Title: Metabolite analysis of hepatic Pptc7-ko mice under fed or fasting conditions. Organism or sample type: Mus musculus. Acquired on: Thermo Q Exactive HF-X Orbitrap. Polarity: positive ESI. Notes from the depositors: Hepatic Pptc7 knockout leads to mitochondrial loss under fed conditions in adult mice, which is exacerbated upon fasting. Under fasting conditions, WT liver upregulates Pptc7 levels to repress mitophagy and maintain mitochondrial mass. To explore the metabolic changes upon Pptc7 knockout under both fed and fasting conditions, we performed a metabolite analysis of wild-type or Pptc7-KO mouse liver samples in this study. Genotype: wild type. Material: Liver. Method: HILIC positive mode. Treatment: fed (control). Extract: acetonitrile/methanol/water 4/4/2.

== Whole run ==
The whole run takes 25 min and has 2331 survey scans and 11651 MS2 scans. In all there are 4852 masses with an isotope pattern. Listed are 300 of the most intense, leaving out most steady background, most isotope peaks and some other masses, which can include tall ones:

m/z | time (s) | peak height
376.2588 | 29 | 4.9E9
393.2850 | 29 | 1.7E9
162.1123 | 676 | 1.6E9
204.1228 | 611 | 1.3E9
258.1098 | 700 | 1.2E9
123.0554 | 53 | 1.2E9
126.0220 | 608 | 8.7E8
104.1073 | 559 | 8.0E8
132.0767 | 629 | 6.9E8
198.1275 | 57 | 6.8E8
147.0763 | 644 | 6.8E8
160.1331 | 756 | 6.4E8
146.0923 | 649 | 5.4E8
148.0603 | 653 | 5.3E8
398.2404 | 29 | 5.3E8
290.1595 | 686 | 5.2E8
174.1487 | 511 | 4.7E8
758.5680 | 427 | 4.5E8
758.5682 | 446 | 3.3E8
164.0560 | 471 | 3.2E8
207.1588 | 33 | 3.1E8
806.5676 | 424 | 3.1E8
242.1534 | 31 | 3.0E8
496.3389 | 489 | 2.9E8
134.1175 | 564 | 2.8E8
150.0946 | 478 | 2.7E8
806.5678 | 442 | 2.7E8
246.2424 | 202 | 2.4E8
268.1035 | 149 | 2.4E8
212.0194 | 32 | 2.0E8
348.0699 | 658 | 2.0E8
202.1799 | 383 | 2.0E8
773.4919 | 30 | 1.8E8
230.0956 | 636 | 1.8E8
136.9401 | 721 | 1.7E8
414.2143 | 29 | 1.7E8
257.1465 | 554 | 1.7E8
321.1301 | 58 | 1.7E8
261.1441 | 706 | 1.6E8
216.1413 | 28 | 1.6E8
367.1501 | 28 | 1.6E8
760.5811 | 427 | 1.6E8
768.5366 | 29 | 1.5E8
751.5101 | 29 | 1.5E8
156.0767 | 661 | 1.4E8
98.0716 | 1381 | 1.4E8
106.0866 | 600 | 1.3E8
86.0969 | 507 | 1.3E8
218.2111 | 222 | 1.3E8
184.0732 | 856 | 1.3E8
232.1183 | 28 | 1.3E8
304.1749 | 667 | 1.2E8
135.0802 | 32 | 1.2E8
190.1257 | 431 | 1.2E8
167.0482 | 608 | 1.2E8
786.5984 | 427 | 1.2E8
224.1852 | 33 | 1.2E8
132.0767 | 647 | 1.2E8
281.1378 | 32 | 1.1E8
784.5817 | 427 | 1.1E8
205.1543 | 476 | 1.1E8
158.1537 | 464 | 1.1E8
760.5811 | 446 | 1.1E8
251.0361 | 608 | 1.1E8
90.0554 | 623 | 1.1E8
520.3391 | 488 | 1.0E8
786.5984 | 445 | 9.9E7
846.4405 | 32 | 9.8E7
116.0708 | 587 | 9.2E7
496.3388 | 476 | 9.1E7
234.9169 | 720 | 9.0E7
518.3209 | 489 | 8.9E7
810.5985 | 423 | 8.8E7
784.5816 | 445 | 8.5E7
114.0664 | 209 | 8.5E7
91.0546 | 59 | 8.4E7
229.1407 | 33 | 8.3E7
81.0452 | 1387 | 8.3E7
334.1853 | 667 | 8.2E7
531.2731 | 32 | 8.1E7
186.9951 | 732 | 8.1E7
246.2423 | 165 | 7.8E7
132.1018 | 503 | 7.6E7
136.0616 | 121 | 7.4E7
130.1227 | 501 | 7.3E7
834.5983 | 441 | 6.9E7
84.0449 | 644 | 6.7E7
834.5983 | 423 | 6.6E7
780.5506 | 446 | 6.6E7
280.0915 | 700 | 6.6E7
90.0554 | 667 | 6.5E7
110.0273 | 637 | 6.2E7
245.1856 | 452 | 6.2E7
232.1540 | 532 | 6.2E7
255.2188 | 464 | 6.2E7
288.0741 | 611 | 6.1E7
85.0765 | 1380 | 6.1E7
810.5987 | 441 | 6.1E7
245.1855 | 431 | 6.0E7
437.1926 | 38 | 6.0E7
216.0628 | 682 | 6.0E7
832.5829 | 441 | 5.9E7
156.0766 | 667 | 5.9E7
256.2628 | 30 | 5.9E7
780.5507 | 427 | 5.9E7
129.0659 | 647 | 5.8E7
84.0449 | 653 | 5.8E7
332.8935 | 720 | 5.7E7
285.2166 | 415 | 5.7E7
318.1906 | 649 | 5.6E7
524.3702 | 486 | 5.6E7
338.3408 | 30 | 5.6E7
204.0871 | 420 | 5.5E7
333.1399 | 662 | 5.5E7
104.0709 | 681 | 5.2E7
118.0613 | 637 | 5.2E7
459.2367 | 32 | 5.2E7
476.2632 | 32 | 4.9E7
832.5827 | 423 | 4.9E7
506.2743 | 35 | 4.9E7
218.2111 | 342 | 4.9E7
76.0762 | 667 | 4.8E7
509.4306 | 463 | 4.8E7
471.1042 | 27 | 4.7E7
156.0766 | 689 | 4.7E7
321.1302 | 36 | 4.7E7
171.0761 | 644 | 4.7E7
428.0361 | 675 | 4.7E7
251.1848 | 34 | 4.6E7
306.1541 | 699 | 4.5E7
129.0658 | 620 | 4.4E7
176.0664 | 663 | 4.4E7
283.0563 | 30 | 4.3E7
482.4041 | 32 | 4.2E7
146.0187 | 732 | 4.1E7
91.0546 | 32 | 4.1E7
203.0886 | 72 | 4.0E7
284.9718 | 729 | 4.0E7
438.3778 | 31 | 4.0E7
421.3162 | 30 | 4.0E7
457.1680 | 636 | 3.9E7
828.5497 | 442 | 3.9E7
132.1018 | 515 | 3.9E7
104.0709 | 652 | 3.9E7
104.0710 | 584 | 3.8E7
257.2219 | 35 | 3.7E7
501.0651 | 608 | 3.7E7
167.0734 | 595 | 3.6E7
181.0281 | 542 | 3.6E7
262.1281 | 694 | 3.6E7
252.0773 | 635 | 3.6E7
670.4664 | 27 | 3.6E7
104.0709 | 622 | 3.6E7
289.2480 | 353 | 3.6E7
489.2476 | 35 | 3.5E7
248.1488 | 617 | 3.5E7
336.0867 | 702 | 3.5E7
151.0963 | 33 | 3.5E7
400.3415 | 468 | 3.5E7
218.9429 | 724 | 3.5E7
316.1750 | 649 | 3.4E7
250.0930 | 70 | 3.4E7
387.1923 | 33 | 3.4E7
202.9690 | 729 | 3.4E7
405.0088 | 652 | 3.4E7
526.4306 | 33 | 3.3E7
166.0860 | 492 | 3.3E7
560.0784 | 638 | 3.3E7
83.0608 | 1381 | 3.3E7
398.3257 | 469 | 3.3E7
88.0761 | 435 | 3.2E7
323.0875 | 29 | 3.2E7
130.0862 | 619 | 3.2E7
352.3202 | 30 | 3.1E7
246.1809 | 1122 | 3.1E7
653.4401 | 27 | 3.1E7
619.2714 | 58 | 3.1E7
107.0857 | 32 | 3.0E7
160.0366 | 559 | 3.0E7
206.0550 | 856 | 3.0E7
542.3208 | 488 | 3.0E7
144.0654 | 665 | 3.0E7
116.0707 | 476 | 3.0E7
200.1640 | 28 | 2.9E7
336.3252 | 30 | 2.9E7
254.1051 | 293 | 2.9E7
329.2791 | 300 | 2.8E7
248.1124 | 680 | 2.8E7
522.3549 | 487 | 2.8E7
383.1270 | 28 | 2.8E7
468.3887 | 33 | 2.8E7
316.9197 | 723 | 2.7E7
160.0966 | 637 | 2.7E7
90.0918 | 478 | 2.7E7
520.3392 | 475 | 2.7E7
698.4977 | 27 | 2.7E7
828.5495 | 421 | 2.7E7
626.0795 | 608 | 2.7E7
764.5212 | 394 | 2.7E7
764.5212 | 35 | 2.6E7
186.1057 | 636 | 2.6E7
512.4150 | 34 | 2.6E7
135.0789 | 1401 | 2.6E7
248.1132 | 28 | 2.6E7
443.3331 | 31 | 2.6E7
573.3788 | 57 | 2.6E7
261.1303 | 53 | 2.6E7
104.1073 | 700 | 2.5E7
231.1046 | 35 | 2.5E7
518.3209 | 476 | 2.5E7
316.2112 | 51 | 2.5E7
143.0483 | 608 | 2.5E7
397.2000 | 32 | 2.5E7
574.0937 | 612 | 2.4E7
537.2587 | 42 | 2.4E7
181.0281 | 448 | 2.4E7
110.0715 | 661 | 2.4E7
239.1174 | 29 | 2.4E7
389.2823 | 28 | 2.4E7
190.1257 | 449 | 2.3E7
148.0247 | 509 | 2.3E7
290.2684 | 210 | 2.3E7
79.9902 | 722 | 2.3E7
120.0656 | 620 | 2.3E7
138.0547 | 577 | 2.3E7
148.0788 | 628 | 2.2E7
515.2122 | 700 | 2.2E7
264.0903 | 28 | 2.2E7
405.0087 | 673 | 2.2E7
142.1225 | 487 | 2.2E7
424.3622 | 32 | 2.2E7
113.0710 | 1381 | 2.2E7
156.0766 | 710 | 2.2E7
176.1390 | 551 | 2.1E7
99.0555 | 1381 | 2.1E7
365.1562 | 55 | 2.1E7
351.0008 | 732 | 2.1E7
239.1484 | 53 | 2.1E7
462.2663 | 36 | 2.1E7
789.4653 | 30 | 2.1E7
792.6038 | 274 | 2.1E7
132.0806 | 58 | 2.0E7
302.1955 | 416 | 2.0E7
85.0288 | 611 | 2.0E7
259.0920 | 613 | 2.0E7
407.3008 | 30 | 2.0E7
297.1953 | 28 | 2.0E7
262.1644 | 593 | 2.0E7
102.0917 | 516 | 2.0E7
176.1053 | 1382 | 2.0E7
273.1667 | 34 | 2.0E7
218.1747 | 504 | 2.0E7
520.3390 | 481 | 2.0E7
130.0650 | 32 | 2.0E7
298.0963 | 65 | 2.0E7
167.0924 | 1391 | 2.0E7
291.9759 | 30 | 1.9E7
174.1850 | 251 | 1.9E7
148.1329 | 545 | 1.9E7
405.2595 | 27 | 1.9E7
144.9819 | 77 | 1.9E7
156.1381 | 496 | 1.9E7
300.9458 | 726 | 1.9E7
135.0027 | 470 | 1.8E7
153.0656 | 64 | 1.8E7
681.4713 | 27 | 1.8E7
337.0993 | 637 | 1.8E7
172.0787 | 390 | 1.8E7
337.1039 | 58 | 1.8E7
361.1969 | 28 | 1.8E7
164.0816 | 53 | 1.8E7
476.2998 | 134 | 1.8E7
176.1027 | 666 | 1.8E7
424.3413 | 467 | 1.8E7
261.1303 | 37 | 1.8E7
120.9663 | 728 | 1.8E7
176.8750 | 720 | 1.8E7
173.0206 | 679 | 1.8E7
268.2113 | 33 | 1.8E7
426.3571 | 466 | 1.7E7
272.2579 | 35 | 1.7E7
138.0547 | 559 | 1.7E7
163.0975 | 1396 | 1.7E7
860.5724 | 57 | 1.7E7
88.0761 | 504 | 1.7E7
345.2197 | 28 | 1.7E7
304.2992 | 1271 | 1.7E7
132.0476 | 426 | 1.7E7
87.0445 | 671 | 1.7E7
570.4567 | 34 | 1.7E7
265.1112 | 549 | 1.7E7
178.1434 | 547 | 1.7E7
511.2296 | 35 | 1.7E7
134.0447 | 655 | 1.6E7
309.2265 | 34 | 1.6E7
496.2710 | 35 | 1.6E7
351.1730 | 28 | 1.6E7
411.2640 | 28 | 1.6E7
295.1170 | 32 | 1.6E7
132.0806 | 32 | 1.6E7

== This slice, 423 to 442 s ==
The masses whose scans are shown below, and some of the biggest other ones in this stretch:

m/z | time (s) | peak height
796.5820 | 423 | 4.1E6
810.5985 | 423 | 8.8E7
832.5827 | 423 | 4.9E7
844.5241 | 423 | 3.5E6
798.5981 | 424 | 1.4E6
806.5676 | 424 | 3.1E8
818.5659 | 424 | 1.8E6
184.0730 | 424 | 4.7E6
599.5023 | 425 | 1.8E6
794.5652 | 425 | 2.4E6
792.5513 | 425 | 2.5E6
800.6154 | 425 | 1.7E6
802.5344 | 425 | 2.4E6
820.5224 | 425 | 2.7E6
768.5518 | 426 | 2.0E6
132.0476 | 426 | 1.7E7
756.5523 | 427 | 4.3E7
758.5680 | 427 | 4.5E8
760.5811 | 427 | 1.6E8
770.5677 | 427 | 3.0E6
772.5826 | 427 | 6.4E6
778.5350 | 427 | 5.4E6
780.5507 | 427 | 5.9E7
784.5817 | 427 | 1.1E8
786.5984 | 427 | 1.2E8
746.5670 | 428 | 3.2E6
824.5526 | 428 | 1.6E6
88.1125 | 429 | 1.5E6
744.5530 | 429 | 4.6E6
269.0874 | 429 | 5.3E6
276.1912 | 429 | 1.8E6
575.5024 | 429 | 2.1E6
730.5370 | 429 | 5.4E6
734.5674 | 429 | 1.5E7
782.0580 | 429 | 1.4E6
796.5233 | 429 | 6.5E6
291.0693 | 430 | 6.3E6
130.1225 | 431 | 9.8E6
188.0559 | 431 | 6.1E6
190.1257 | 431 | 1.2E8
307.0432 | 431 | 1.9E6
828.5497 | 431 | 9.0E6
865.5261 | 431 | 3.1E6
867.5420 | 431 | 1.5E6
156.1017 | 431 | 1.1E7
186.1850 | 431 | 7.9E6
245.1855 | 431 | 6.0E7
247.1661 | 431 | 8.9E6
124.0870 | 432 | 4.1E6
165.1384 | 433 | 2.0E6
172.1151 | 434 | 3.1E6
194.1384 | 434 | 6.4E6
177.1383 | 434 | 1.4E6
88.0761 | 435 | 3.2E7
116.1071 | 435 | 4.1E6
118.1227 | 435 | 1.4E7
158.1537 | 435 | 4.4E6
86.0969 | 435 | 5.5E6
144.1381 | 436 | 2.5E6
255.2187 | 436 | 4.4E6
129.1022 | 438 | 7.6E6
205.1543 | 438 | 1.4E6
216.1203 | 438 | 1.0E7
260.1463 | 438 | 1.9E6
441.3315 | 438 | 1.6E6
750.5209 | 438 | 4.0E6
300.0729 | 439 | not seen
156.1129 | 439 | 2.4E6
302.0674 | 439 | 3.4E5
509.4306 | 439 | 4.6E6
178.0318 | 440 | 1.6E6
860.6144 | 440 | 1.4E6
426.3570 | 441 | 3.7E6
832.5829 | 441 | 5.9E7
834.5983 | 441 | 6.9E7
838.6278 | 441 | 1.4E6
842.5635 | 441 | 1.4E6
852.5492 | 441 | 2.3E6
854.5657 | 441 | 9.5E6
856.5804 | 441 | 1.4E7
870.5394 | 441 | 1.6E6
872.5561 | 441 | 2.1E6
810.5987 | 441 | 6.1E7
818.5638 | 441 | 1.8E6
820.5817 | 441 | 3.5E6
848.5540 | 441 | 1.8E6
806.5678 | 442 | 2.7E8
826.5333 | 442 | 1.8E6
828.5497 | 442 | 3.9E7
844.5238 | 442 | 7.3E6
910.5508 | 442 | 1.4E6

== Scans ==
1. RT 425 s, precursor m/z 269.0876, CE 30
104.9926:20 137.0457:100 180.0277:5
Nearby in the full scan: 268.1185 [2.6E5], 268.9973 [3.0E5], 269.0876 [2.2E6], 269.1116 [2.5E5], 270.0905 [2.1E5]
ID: Likely Inosine, O=c1nc[nH]c2c1ncn2C1OC(CO)C(O)C1O (C10H12N4O5, [M+H]+). Estimated probability 0.74.
Chance of each structure for C10H12N4O5 [M+H]+:
- 0.74 Inosine, O=c1nc[nH]c2c1ncn2C1OC(CO)C(O)C1O
- 0.10 Allopurinol riboside, OCC1OC(n2ncc3c(O)ncnc32)C(O)C1O
- 0.16 none of these
Peak assignments:
- 137.0457 C5H5N4O+ (*n1cnc2c(=O)nc[nH]c21)

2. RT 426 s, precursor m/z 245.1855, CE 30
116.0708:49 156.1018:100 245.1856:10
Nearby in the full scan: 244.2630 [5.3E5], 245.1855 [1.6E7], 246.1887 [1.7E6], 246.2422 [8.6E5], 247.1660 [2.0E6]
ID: Ion formula C12H25N2O3+; adduct and structure open. Estimated probability 0.95.
Peak assignments:
- 116.0708 C5H10NO2+ loss of C7H15NO
- 156.1018 C8H14NO2+ loss of C4H11NO
- 245.1856 C12H25N2O3+ (precursor)

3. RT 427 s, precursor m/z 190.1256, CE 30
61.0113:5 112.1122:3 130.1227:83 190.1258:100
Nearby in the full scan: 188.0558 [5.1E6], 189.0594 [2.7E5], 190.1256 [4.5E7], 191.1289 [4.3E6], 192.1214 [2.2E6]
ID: Ion C9H20NOS+, likely [M+H]+ of C9H19NOS; structure open. Estimated probability 0.81.
Chance of each structure for C9H19NOS [M+H]+:
- 0.05 N-(2-sulfanylethyl)heptanamide, CCCCCCC(=O)NCCS
- 0.05 CC(=O)CCCCCNCCS (in silico)
- 0.90 none of these
Peak assignments:
- 61.0113 C2H5S+ loss of C7H15NO
- 130.1227 C7H16NO+ loss of C2H4S
- 190.1258 C9H20NOS+ (precursor)

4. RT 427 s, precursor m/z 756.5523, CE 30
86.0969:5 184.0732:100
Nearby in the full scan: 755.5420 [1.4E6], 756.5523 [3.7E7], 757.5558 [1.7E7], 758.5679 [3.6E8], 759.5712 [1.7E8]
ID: Ion C42H79NO8P+, likely [M+H]+ of C42H78NO8P; structure open. Estimated probability 0.93. Likely class: Glycerophospholipids.
Peak assignments:
- 86.0969 C5H12N+
- 184.0732 C5H15NO4P+

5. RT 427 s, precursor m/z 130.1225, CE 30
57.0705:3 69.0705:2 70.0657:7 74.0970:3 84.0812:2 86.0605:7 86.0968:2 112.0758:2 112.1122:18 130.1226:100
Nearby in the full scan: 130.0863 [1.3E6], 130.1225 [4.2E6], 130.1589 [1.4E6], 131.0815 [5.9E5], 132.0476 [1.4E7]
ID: Appears at about the same time as scan 3, whose fragments include this mass, so it may be a piece broken off in the ion source. Without that clue: Ion formula C7H16NO+; adduct and structure open. Estimated probability 1.00. Likely class: Piperidines.
Peak assignments:
- 57.0705 C4H9+ loss of C3H7NO
- 69.0705 C5H9+ loss of C2H7NO
- 70.0657 C4H8N+ loss of C3H8O
- 74.0970 C4H12N+ loss of C3H4O
- 84.0812 C5H10N+ loss of C2H6O
- 86.0605 C4H8NO+ loss of C3H8
- 86.0968 C5H12N+ loss of C2H4O
- 112.1122 C7H14N+ loss of H2O
- 130.1226 C7H16NO+ (precursor)

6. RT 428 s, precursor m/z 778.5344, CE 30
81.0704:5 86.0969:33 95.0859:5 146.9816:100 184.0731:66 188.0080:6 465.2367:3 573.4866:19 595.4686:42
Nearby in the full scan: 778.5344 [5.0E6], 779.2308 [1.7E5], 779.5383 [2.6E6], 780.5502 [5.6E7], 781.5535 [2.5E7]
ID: Elutes with scan 4, and the two masses fit one molecule, C42H78NO8P, as [M+H]+ there and [M+Na]+ here. That would make the ion C42H78NNaO8P+.
Peak assignments:
- 81.0704 C6H9+
- 86.0969 C5H12N+
- 95.0859 C7H11+
- 146.9816 C2H5NaO4P+
- 188.0080 C4H8NNaO4P+
- 573.4866 C35H66NaO4+

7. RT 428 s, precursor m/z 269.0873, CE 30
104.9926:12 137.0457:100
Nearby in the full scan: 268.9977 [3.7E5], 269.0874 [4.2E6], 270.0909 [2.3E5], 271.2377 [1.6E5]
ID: Likely Inosine, O=c1nc[nH]c2c1ncn2C1OC(CO)C(O)C1O (C10H12N4O5, [M+H]+). Estimated probability 0.74. Likely class: Purine nucleosides.
Chance of each structure for C10H12N4O5 [M+H]+:
- 0.74 Inosine, O=c1nc[nH]c2c1ncn2C1OC(CO)C(O)C1O
- 0.08 Allopurinol riboside, OCC1OC(n2ncc3c(O)ncnc32)C(O)C1O
- 0.18 none of these
Peak assignments:
- 137.0457 C5H5N4O+ (*n1cnc2c(=O)nc[nH]c21)

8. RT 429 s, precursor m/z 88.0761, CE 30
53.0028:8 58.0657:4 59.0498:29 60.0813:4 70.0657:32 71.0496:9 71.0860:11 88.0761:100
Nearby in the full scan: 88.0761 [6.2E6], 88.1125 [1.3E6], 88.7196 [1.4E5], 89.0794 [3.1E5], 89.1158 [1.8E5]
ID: Ion C4H10NO+, likely [M+H]+ of C4H9NO; structure open. Estimated probability 0.83.
Chance of each structure for C4H9NO [M+H]+:
- 0.17 Morpholine, C1COCCN1
- 0.13 Isobutyramide, CC(C)C(N)=O
- 0.07 3,3-dimethylaziridin-2-ol, CC1(C)NC1O
- 0.07 3-aminobut-3-en-2-ol, C=C(N)C(C)O
- 0.05 2,3,3-trimethyloxaziridine, CN1OC1(C)C
- 0.51 none of these
Peak assignments:
- 58.0657 C3H8N+ loss of CH2O
- 59.0498 C3H7O+ loss of CH3N
- 60.0813 C3H10N+ loss of CO
- 70.0657 C4H8N+ loss of H2O
- 71.0496 C4H7O+ loss of NH3
- 88.0761 C4H10NO+ (precursor)

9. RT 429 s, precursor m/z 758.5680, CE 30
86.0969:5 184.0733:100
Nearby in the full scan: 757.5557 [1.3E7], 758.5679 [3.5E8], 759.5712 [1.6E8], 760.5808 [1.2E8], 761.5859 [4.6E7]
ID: [M+H]+ of PC 34:2, C42H80NO8P. Estimated probability 0.99.
Peak assignments:
- 86.0969 C5H12N+
- 184.0733 C5H15NO4P+

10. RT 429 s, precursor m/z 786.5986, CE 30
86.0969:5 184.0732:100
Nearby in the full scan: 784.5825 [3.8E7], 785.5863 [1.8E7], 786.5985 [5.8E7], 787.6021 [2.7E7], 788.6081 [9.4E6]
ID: Ion formula C44H85NO8P+; adduct and structure open. Estimated probability 1.00.
Peak assignments:
- 86.0969 C5H12N+
- 184.0732 C5H15NO4P+

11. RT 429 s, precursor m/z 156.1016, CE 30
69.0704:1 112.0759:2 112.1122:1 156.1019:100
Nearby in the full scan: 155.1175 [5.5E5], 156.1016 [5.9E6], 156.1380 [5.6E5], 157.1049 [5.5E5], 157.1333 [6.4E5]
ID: Appears at about the same time as scan 2, whose fragments include this mass, so it may be a piece broken off in the ion source. From this scan alone: Ion formula C8H14NO2+; adduct and structure open. Estimated probability 0.99.
Peak assignments:
- 69.0704 C5H9+ loss of C3H5NO2
- 112.0759 C6H10NO+ loss of C2H4O
- 112.1122 C7H14N+ loss of CO2
- 156.1019 C8H14NO2+ (precursor)

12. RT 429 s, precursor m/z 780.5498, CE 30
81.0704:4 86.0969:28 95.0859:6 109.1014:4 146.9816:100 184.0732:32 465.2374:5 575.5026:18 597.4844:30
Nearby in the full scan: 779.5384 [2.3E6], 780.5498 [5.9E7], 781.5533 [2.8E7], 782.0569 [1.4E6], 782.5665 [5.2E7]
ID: Elutes with scan 9, and the two masses fit one molecule, C42H80NO8P, as [M+H]+ there and [M+Na]+ here. So this ion is probably C42H80NNaO8P+.
Peak assignments:
- 81.0704 C6H9+
- 86.0969 C5H12N+
- 95.0859 C7H11+
- 146.9816 C2H5NaO4P+
- 465.2374 C23H39NaO6P+

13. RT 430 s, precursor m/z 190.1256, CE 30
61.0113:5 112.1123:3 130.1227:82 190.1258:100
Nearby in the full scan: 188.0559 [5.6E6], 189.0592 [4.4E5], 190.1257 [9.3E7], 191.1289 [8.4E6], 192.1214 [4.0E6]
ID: Ion C9H20NOS+, likely [M+H]+ of C9H19NOS; structure open. Estimated probability 0.81.
Chance of each structure for C9H19NOS [M+H]+:
- 0.05 N-(2-sulfanylethyl)heptanamide, CCCCCCC(=O)NCCS
- 0.05 CC(=O)CCCCCNCCS (in silico)
- 0.90 none of these
Peak assignments:
- 61.0113 C2H5S+ loss of C7H15NO
- 130.1227 C7H16NO+ loss of C2H4S
- 190.1258 C9H20NOS+ (precursor)

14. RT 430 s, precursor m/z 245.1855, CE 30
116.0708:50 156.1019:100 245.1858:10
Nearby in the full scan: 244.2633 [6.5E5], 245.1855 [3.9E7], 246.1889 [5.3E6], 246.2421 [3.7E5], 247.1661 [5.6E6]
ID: Ion formula C12H25N2O3+; adduct and structure open. Estimated probability 0.95.
Peak assignments:
- 116.0708 C5H10NO2+ loss of C7H15NO
- 156.1019 C8H14NO2+ loss of C4H11NO
- 245.1858 C12H25N2O3+ (precursor)

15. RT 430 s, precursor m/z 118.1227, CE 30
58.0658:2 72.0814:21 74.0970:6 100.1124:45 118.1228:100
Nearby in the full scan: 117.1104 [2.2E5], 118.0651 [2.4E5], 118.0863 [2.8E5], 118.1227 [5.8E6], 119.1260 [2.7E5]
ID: N,N-Diethylethanolamine, CCN(CC)CCO or a close isomer (C6H15NO, [M+H]+). Estimated probability 0.94.
Chance of each structure for C6H15NO [M+H]+:
- 0.45 N,N-Diethylethanolamine, CCN(CC)CCO
- 0.55 none of these
Peak assignments:
- 58.0658 C3H8N+ loss of C3H8O
- 72.0814 C4H10N+ loss of C2H6O
- 74.0970 C4H12N+ loss of C2H4O
- 100.1124 C6H14N+ loss of H2O
- 118.1228 C6H16NO+ (precursor)

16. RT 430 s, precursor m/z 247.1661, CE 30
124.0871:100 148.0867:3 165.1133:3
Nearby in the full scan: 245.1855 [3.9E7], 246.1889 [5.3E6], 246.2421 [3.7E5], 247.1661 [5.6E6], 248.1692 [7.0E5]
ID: Tentative composition C12H19N6+. Estimated probability 0.74.
Peak assignments:
- 124.0871 C6H10N3+ loss of C6H9N3

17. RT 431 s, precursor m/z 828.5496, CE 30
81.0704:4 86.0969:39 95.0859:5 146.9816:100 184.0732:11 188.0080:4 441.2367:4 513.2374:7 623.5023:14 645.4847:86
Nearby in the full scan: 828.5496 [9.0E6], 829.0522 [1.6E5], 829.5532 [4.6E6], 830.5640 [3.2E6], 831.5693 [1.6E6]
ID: Ion C46H80NNaO8P+, likely [M+Na]+ of C46H80NO8P; structure open. Estimated probability 0.88. Likely class: Glycerophospholipids.
Peak assignments:
- 86.0969 C5H12N+
- 95.0859 C7H11+
- 146.9816 C2H5NaO4P+
- 513.2374 C27H39NaO6P+

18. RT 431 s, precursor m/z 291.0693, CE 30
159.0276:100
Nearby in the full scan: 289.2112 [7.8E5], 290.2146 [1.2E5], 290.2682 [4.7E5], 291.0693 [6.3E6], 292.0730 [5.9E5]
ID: Comes out with scan 1, and the two masses fit one molecule, C10H12N4O5, as [M+H]+ there and [M+Na]+ here. [M+Na]+ of C10H12N4O5; best candidate, uncertain: Inosine, O=c1nc[nH]c2c1ncn2C1OC(CO)C(O)C1O. This ion alone may not settle the call. Estimated probability 0.69.
Peak assignments:
- 159.0276 C5H4N4NaO+ loss of C5H8O4

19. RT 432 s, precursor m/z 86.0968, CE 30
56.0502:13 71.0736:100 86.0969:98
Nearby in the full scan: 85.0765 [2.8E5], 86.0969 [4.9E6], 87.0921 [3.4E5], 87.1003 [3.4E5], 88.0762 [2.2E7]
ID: Tentative composition C5H12N+. Estimated probability 0.84.
Chance of each structure:
- 0.17 n,n,n-trimethylethenaminium, C=C[N+](C)(C)C as [M]+
- 0.07 diethyl(methanidylidene)azanium, [CH-]=[N+](CC)CC as [M+H]+
- 0.03 N-ethenyl-N-methylethanamine, C=CN(C)CC as [M+H]+
- 0.73 none of these
Peak assignments:
- 56.0502 C3H6N+ loss of C2H6
- 86.0969 C5H12N+ (precursor)

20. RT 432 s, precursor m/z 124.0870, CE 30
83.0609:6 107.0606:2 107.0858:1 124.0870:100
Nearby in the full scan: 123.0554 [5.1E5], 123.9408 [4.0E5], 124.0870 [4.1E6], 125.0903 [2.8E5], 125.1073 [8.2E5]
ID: Ion formula C6H10N3+; adduct and structure open. Estimated probability 1.00.
Peak assignments:
- 83.0609 C4H7N2+ loss of C2H3N
- 107.0606 C6H7N2+ loss of NH3
- 124.0870 C6H10N3+ (precursor)

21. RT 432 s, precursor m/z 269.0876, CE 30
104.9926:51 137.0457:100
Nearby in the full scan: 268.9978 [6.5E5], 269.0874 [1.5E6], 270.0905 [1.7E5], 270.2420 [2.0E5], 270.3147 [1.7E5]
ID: Likely Inosine, O=c1nc[nH]c2c1ncn2C1OC(CO)C(O)C1O (C10H12N4O5, [M+H]+). Estimated probability 0.74. Likely class: Purine nucleosides.
Chance of each structure for C10H12N4O5 [M+H]+:
- 0.74 Inosine, O=c1nc[nH]c2c1ncn2C1OC(CO)C(O)C1O
- 0.10 Allopurinol riboside, OCC1OC(n2ncc3c(O)ncnc32)C(O)C1O
- 0.16 none of these
Peak assignments:
- 137.0457 C5H5N4O+ (*n1cnc2c(=O)nc[nH]c21)

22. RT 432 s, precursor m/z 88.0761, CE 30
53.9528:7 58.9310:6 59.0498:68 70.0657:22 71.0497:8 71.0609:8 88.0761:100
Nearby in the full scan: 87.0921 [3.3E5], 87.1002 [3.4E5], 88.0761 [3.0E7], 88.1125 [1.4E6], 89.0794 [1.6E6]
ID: Tentative composition C4H10NO+. Estimated probability 0.88.
Chance of each structure for C4H9NO [M+H]+:
- 0.14 3-ethyloxiran-2-amine, CCC1OC1N
- 0.12 3,3-dimethyloxiran-2-amine, CC1(C)OC1N
- 0.09 Isobutyramide, CC(C)C(N)=O
- 0.65 none of these
Peak assignments:
- 59.0498 C3H7O+ loss of CH3N
- 70.0657 C4H8N+ loss of H2O
- 71.0497 C4H7O+ loss of NH3
- 88.0761 C4H10NO+ (precursor)

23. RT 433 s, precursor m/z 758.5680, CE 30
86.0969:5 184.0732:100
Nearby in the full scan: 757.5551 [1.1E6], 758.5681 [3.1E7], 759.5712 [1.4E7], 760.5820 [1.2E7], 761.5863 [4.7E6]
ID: [M+H]+ of PC 34:2, C42H80NO8P. Estimated probability 0.99.
Peak assignments:
- 86.0969 C5H12N+
- 184.0732 C5H15NO4P+

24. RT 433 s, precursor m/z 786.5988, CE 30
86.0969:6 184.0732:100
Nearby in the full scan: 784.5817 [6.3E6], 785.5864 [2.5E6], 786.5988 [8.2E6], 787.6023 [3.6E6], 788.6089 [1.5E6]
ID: Lipid: PC 36:2 (C44H84NO8P, [M+H]+). Sum composition; the individual chains are not resolved.
Peak assignments:
- 86.0969 C5H12N+
- 184.0732 C5H15NO4P+

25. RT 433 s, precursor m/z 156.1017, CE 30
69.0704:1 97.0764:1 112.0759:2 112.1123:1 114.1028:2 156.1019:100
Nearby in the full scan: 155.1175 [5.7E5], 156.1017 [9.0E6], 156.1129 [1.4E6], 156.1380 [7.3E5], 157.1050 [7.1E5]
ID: Appears at about the same time as scan 2, which has this ion among its fragments, so it may be a piece formed before the scan. Without that clue: Tentative composition C8H14NO2+. Estimated probability 0.70.
Peak assignments:
- 69.0704 C5H9+ loss of C3H5NO2
- 112.0759 C6H10NO+ loss of C2H4O
- 112.1123 C7H14N+ loss of CO2
- 156.1019 C8H14NO2+ (precursor)

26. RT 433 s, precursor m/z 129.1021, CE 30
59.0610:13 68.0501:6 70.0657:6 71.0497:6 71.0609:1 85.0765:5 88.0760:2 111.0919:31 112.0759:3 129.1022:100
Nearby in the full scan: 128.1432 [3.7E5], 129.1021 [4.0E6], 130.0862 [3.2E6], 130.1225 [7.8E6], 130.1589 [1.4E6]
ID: Ion C6H13N2O+, likely [M+H]+ of C6H12N2O; structure open. Estimated probability 0.77.
Peak assignments:
- 59.0610 C2H7N2+ loss of C4H6O
- 68.0501 C4H6N+ loss of C2H7NO
- 70.0657 C4H8N+ loss of C2H5NO
- 71.0497 C4H7O+ loss of C2H6N2
- 71.0609 C3H7N2+ loss of C3H6O
- 85.0765 C4H9N2+ loss of C2H4O
- 88.0760 C4H10NO+ loss of C2H3N
- 111.0919 C6H11N2+ loss of H2O
- 112.0759 C6H10NO+ loss of NH3
- 129.1022 C6H13N2O+ (precursor)

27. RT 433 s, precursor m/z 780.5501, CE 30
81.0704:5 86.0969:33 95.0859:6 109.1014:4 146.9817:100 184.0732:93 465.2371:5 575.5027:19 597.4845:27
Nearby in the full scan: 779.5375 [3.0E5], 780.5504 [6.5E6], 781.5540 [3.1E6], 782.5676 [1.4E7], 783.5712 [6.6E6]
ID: Elutes with scan 9, and together they fit one molecule, C42H80NO8P, as [M+H]+ there and [M+Na]+ here. So this ion is probably C42H80NNaO8P+.
Peak assignments:
- 81.0704 C6H9+
- 86.0969 C5H12N+
- 95.0859 C7H11+
- 146.9817 C2H5NaO4P+
- 465.2371 C23H39NaO6P+

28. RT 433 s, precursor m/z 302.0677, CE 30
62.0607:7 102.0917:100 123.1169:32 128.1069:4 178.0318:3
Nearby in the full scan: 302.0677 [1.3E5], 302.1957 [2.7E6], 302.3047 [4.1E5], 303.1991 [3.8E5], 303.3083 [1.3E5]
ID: By mass alone: 123.1169 C9H15+, 102.0917 C5H12NO+. No confident formula. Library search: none. The spectrum may be mixed.

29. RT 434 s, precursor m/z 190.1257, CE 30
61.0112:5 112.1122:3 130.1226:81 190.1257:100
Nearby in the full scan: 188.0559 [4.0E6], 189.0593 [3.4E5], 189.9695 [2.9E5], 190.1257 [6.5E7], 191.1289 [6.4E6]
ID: Ion C9H20NOS+, likely [M+H]+ of C9H19NOS; structure open. Estimated probability 0.81.
Chance of each structure for C9H19NOS [M+H]+:
- 0.05 N-(2-sulfanylethyl)heptanamide, CCCCCCC(=O)NCCS
- 0.05 CC(=O)CCCCCNCCS (in silico)
- 0.90 none of these
Peak assignments:
- 61.0112 C2H5S+ loss of C7H15NO
- 130.1226 C7H16NO+ loss of C2H4S
- 190.1257 C9H20NOS+ (precursor)

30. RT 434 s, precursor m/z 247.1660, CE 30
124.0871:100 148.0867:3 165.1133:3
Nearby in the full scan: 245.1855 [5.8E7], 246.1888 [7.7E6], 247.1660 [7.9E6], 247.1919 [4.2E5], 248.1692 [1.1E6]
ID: Tentative composition C12H19N6+. Estimated probability 0.74.
Peak assignments:
- 124.0871 C6H10N3+ loss of C6H9N3

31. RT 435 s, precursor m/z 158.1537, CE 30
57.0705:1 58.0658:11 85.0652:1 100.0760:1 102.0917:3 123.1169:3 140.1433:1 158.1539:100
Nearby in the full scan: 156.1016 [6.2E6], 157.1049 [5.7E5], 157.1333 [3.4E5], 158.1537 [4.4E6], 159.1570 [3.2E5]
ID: Likely 2,2,6,6-Tetramethyl-4-piperidinol, CC1(C)CC(O)CC(C)(C)N1 (C9H19NO, [M+H]+). Estimated probability 0.77.
Chance of each structure for C9H19NO [M+H]+:
- 0.77 2,2,6,6-Tetramethyl-4-piperidinol, CC1(C)CC(O)CC(C)(C)N1
- 0.23 none of these
Peak assignments:
- 57.0705 C4H9+ loss of C5H11NO
- 58.0658 C3H8N+ loss of C6H12O
- 85.0652 C5H9O+ loss of C4H11N
- 100.0760 C5H10NO+ loss of C4H10
- 102.0917 C5H12NO+ loss of C4H8
- 123.1169 C9H15+ loss of H2O + NH3
- 140.1433 C9H18N+ loss of H2O
- 158.1539 C9H20NO+ (precursor)

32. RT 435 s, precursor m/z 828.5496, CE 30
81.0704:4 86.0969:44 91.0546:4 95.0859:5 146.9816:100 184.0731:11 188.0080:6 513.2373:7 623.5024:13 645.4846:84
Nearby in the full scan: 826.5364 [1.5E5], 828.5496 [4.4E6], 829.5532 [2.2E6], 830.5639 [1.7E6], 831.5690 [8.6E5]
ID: Ion C46H80NNaO8P+, likely [M+Na]+ of C46H80NO8P; structure open. Estimated probability 0.88. Likely class: Glycerophospholipids.
Peak assignments:
- 81.0704 C6H9+
- 86.0969 C5H12N+
- 95.0859 C7H11+
- 146.9816 C2H5NaO4P+
- 188.0080 C4H8NNaO4P+
- 513.2373 C27H39NaO6P+

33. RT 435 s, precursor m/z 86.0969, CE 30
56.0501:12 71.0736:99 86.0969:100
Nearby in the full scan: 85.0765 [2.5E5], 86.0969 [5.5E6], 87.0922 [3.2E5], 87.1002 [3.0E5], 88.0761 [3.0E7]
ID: Tentative composition C5H12N+. Estimated probability 0.84.
Chance of each structure:
- 0.17 n,n,n-trimethylethenaminium, C=C[N+](C)(C)C as [M]+
- 0.07 diethyl(methanidylidene)azanium, [CH-]=[N+](CC)CC as [M+H]+
- 0.03 N-ethenyl-N-methylethanamine, C=CN(C)CC as [M+H]+
- 0.73 none of these
Peak assignments:
- 56.0501 C3H6N+ loss of C2H6
- 86.0969 C5H12N+ (precursor)

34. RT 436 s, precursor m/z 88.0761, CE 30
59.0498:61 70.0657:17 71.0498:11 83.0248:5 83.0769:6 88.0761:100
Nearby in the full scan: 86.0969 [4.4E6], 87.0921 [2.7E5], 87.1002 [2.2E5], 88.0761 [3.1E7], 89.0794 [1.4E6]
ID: Tentative composition C4H10NO+. Estimated probability 0.88.
Chance of each structure for C4H9NO [M+H]+:
- 0.14 3-ethyloxiran-2-amine, CCC1OC1N
- 0.12 3,3-dimethyloxiran-2-amine, CC1(C)OC1N
- 0.09 Isobutyramide, CC(C)C(N)=O
- 0.65 none of these
Peak assignments:
- 59.0498 C3H7O+ loss of CH3N
- 70.0657 C4H8N+ loss of H2O
- 71.0498 C4H7O+ loss of NH3
- 88.0761 C4H10NO+ (precursor)

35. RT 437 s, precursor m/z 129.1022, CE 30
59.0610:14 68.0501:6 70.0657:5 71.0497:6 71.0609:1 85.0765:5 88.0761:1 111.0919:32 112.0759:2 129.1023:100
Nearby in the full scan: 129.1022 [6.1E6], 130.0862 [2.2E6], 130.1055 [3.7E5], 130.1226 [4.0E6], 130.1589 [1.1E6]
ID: Ion C6H13N2O+, likely [M+H]+ of C6H12N2O; structure open. Estimated probability 0.77.
Peak assignments:
- 59.0610 C2H7N2+ loss of C4H6O
- 68.0501 C4H6N+ loss of C2H7NO
- 70.0657 C4H8N+ loss of C2H5NO
- 71.0497 C4H7O+ loss of C2H6N2
- 85.0765 C4H9N2+ loss of C2H4O
- 88.0761 C4H10NO+ loss of C2H3N
- 111.0919 C6H11N2+ loss of H2O
- 112.0759 C6H10NO+ loss of NH3
- 129.1023 C6H13N2O+ (precursor)

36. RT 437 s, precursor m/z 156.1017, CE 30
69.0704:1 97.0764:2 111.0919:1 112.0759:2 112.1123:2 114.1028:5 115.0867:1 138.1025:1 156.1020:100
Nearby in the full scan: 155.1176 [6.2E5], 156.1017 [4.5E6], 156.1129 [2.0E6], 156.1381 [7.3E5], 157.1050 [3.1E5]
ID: Elutes with scan 2, which has this ion among its fragments, so it may be a piece broken off in the ion source. From this scan alone: Tentative composition C8H14NO2+.

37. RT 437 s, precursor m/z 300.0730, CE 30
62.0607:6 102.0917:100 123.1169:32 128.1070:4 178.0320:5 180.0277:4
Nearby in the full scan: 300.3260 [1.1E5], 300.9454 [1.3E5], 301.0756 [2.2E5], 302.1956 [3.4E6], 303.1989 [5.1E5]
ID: By mass alone: 123.1169 C9H15+, 102.0917 C5H12NO+. No confident formula. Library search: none.

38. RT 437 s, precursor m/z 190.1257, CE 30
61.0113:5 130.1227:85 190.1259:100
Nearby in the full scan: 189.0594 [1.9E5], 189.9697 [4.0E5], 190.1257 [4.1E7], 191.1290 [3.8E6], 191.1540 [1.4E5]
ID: Ion C9H20NOS+, likely [M+H]+ of C9H19NOS; structure open. Estimated probability 0.81.
Chance of each structure for C9H19NOS [M+H]+:
- 0.05 N-(2-sulfanylethyl)heptanamide, CCCCCCC(=O)NCCS
- 0.05 CC(=O)CCCCCNCCS (in silico)
- 0.90 none of these
Peak assignments:
- 61.0113 C2H5S+ loss of C7H15NO
- 130.1227 C7H16NO+ loss of C2H4S
- 190.1259 C9H20NOS+ (precursor)

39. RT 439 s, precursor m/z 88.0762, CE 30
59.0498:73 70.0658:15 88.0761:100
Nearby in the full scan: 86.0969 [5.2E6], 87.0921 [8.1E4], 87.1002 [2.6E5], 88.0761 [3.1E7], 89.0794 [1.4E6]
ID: Tentative composition C4H10NO+. Estimated probability 0.82.
Peak assignments:
- 59.0498 C3H7O+ loss of CH3N
- 70.0658 C4H8N+ loss of H2O
- 88.0761 C4H10NO+ (precursor)

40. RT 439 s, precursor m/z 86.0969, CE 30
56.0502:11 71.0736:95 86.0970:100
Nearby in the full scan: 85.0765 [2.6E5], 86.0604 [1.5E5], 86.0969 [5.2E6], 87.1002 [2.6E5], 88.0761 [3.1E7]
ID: Tentative composition C5H12N+. Estimated probability 0.84.
Chance of each structure:
- 0.17 n,n,n-trimethylethenaminium, C=C[N+](C)(C)C as [M]+
- 0.07 diethyl(methanidylidene)azanium, [CH-]=[N+](CC)CC as [M+H]+
- 0.03 N-ethenyl-N-methylethanamine, C=CN(C)CC as [M+H]+
- 0.73 none of these
Peak assignments:
- 56.0502 C3H6N+ loss of C2H6
- 86.0970 C5H12N+ (precursor)

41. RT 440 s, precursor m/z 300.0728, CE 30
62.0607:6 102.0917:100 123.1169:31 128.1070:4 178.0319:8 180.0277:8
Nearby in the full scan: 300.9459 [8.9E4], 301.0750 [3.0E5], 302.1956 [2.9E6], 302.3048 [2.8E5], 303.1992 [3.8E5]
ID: By mass alone: 123.1169 C9H15+, 102.0917 C5H12NO+. No confident formula. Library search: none.

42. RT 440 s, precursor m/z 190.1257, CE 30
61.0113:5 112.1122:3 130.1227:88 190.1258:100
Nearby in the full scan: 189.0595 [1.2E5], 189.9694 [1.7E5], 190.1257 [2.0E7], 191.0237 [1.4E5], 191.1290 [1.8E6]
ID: Ion C9H20NOS+, likely [M+H]+ of C9H19NOS; structure open. Estimated probability 0.81.
Chance of each structure for C9H19NOS [M+H]+:
- 0.05 N-(2-sulfanylethyl)heptanamide, CCCCCCC(=O)NCCS
- 0.05 CC(=O)CCCCCNCCS (in silico)
- 0.90 none of these
Peak assignments:
- 61.0113 C2H5S+ loss of C7H15NO
- 130.1227 C7H16NO+ loss of C2H4S
- 190.1258 C9H20NOS+ (precursor)

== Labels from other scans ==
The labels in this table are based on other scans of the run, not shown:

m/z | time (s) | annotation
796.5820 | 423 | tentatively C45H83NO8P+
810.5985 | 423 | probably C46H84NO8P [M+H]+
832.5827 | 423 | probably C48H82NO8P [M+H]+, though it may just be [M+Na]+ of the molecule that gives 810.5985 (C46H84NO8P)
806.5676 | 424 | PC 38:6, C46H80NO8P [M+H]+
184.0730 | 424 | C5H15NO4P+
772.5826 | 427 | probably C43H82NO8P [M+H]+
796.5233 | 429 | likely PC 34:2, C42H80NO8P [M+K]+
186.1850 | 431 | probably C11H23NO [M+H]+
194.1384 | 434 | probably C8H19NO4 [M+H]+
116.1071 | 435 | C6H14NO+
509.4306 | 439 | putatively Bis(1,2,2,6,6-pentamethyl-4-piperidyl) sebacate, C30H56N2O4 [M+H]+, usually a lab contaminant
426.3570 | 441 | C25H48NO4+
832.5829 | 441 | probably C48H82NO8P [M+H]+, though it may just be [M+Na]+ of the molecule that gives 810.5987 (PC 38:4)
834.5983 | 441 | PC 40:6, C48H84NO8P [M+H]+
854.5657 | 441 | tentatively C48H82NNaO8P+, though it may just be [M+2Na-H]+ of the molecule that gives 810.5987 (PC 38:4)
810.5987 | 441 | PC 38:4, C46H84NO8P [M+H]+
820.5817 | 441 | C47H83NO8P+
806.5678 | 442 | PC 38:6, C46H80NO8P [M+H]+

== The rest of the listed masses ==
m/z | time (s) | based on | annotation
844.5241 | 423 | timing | probably [M+K]+ of the molecule that gives 806.5676 (PC 38:6)
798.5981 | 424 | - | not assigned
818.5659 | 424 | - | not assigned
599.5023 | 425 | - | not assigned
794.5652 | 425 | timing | probably [M+Na]+ of the molecule that gives 772.5826 (C43H82NO8P)
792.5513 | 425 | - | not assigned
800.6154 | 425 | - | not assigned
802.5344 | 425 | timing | probably [M+2Na-H]+ of the molecule that gives 758.5680 (PC 34:2)
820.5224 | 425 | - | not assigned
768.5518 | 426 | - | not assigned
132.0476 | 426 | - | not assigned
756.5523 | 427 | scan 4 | probably C42H78NO8P [M+H]+
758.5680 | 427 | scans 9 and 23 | PC 34:2, C42H80NO8P [M+H]+
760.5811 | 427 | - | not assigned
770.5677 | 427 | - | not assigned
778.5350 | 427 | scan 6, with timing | probably [M+Na]+ of the molecule that gives 756.5523 (C42H78NO8P)
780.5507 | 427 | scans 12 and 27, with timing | probably [M+Na]+ of the molecule that gives 758.5680 (PC 34:2)
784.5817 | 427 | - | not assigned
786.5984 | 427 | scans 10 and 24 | PC 36:2, C44H84NO8P [M+H]+
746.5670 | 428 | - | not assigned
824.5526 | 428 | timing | probably [M+K]+ of the molecule that gives 786.5984 (PC 36:2)
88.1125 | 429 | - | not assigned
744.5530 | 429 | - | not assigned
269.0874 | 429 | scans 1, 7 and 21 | likely Inosine, C10H12N4O5 [M+H]+
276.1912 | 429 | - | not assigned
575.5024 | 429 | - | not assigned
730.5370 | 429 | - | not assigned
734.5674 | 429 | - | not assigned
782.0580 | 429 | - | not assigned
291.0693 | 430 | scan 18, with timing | probably [M+Na]+ of the molecule that gives 269.0874 (likely Inosine)
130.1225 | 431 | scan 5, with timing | C7H16NO+, probably an in-source fragment of the molecule that gives 190.1257 (C9H19NOS)
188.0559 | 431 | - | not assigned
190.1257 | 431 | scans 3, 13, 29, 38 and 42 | probably C9H19NOS [M+H]+
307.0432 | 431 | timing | probably [M+K]+ of the molecule that gives 269.0874 (likely Inosine)
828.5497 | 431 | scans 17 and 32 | probably C46H80NO8P [M+Na]+
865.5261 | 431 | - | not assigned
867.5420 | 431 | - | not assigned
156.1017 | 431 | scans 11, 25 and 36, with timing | C8H14NO2+, probably an in-source fragment of the molecule that gives 245.1855 (C12H25N2O3+)
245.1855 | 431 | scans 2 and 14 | C12H25N2O3+
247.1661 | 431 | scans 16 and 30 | tentatively C12H19N6+
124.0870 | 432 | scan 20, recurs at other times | C6H10N3+ (perhaps background, or a peak's tail)
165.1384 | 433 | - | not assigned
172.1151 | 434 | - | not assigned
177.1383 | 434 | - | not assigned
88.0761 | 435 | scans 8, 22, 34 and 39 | probably C4H9NO [M+H]+
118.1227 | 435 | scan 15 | N,N-Diethylethanolamine or an isomer, C6H15NO [M+H]+, usually a lab contaminant
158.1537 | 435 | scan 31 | likely 2,2,6,6-Tetramethyl-4-piperidinol, C9H19NO [M+H]+, usually a lab contaminant
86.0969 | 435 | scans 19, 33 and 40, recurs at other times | tentatively C5H12N+ (perhaps background, or a peak's tail)
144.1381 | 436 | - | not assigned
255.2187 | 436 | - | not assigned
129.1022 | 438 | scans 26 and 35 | probably C6H12N2O [M+H]+
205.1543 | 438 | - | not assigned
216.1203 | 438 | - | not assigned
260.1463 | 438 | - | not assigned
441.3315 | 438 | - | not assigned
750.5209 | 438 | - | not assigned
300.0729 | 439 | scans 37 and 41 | not assigned
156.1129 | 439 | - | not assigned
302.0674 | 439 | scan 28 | not assigned
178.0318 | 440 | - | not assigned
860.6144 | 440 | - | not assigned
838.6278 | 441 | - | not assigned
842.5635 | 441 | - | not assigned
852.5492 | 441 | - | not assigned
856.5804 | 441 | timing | probably [M+Na]+ of the molecule that gives 834.5983 (PC 40:6)
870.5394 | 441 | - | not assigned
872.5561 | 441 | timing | probably [M+K]+ of the molecule that gives 834.5983 (PC 40:6)
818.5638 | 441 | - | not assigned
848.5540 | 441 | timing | probably [M+K]+ of the molecule that gives 810.5987 (PC 38:4)
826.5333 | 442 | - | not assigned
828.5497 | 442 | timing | probably [M+Na]+ of the molecule that gives 806.5678 (PC 38:6)
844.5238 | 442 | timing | probably [M+K]+ of the molecule that gives 806.5678 (PC 38:6)
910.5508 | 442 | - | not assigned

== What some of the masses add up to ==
- At 424 s, 2 masses probably come from one molecule, PC 38:6 (C46H80NO8P): 806.5676 [M+H]+ and 844.5241 [M+K]+.
- At 427 s, 3 masses probably come from one molecule, PC 34:2 (C42H80NO8P): 758.5680 [M+H]+, 780.5507 [M+Na]+ and 802.5344 [M+2Na-H]+.
- At 427 s, 2 masses probably come from one molecule, PC 36:2 (C44H84NO8P): 786.5984 [M+H]+ and 824.5526 [M+K]+.
- At 427 s, 2 masses probably come from one molecule, C42H78NO8P: 756.5523 [M+H]+ and 778.5350 [M+Na]+.
- At 427 s, 2 masses probably come from one molecule, C43H82NO8P: 772.5826 [M+H]+ and 794.5652 [M+Na]+.
- At 429 s, 3 masses probably come from one molecule, likely Inosine (C10H12N4O5): 269.0874 [M+H]+, 291.0693 [M+Na]+ and 307.0432 [M+K]+.
- At 431 s, 2 masses probably come from one molecule, C9H19NOS: 190.1257 [M+H]+ and 130.1225 fragment.
- At 441 s, 3 masses probably come from one molecule, PC 40:6 (C48H84NO8P): 834.5983 [M+H]+, 856.5804 [M+Na]+ and 872.5561 [M+K]+.
- At 441 s, 2 masses probably come from one molecule, PC 38:4 (C46H84NO8P): 810.5987 [M+H]+ and 848.5540 [M+K]+.
- At 442 s, 3 masses probably come from one molecule, PC 38:6 (C46H80NO8P): 806.5678 [M+H]+, 828.5497 [M+Na]+ and 844.5238 [M+K]+.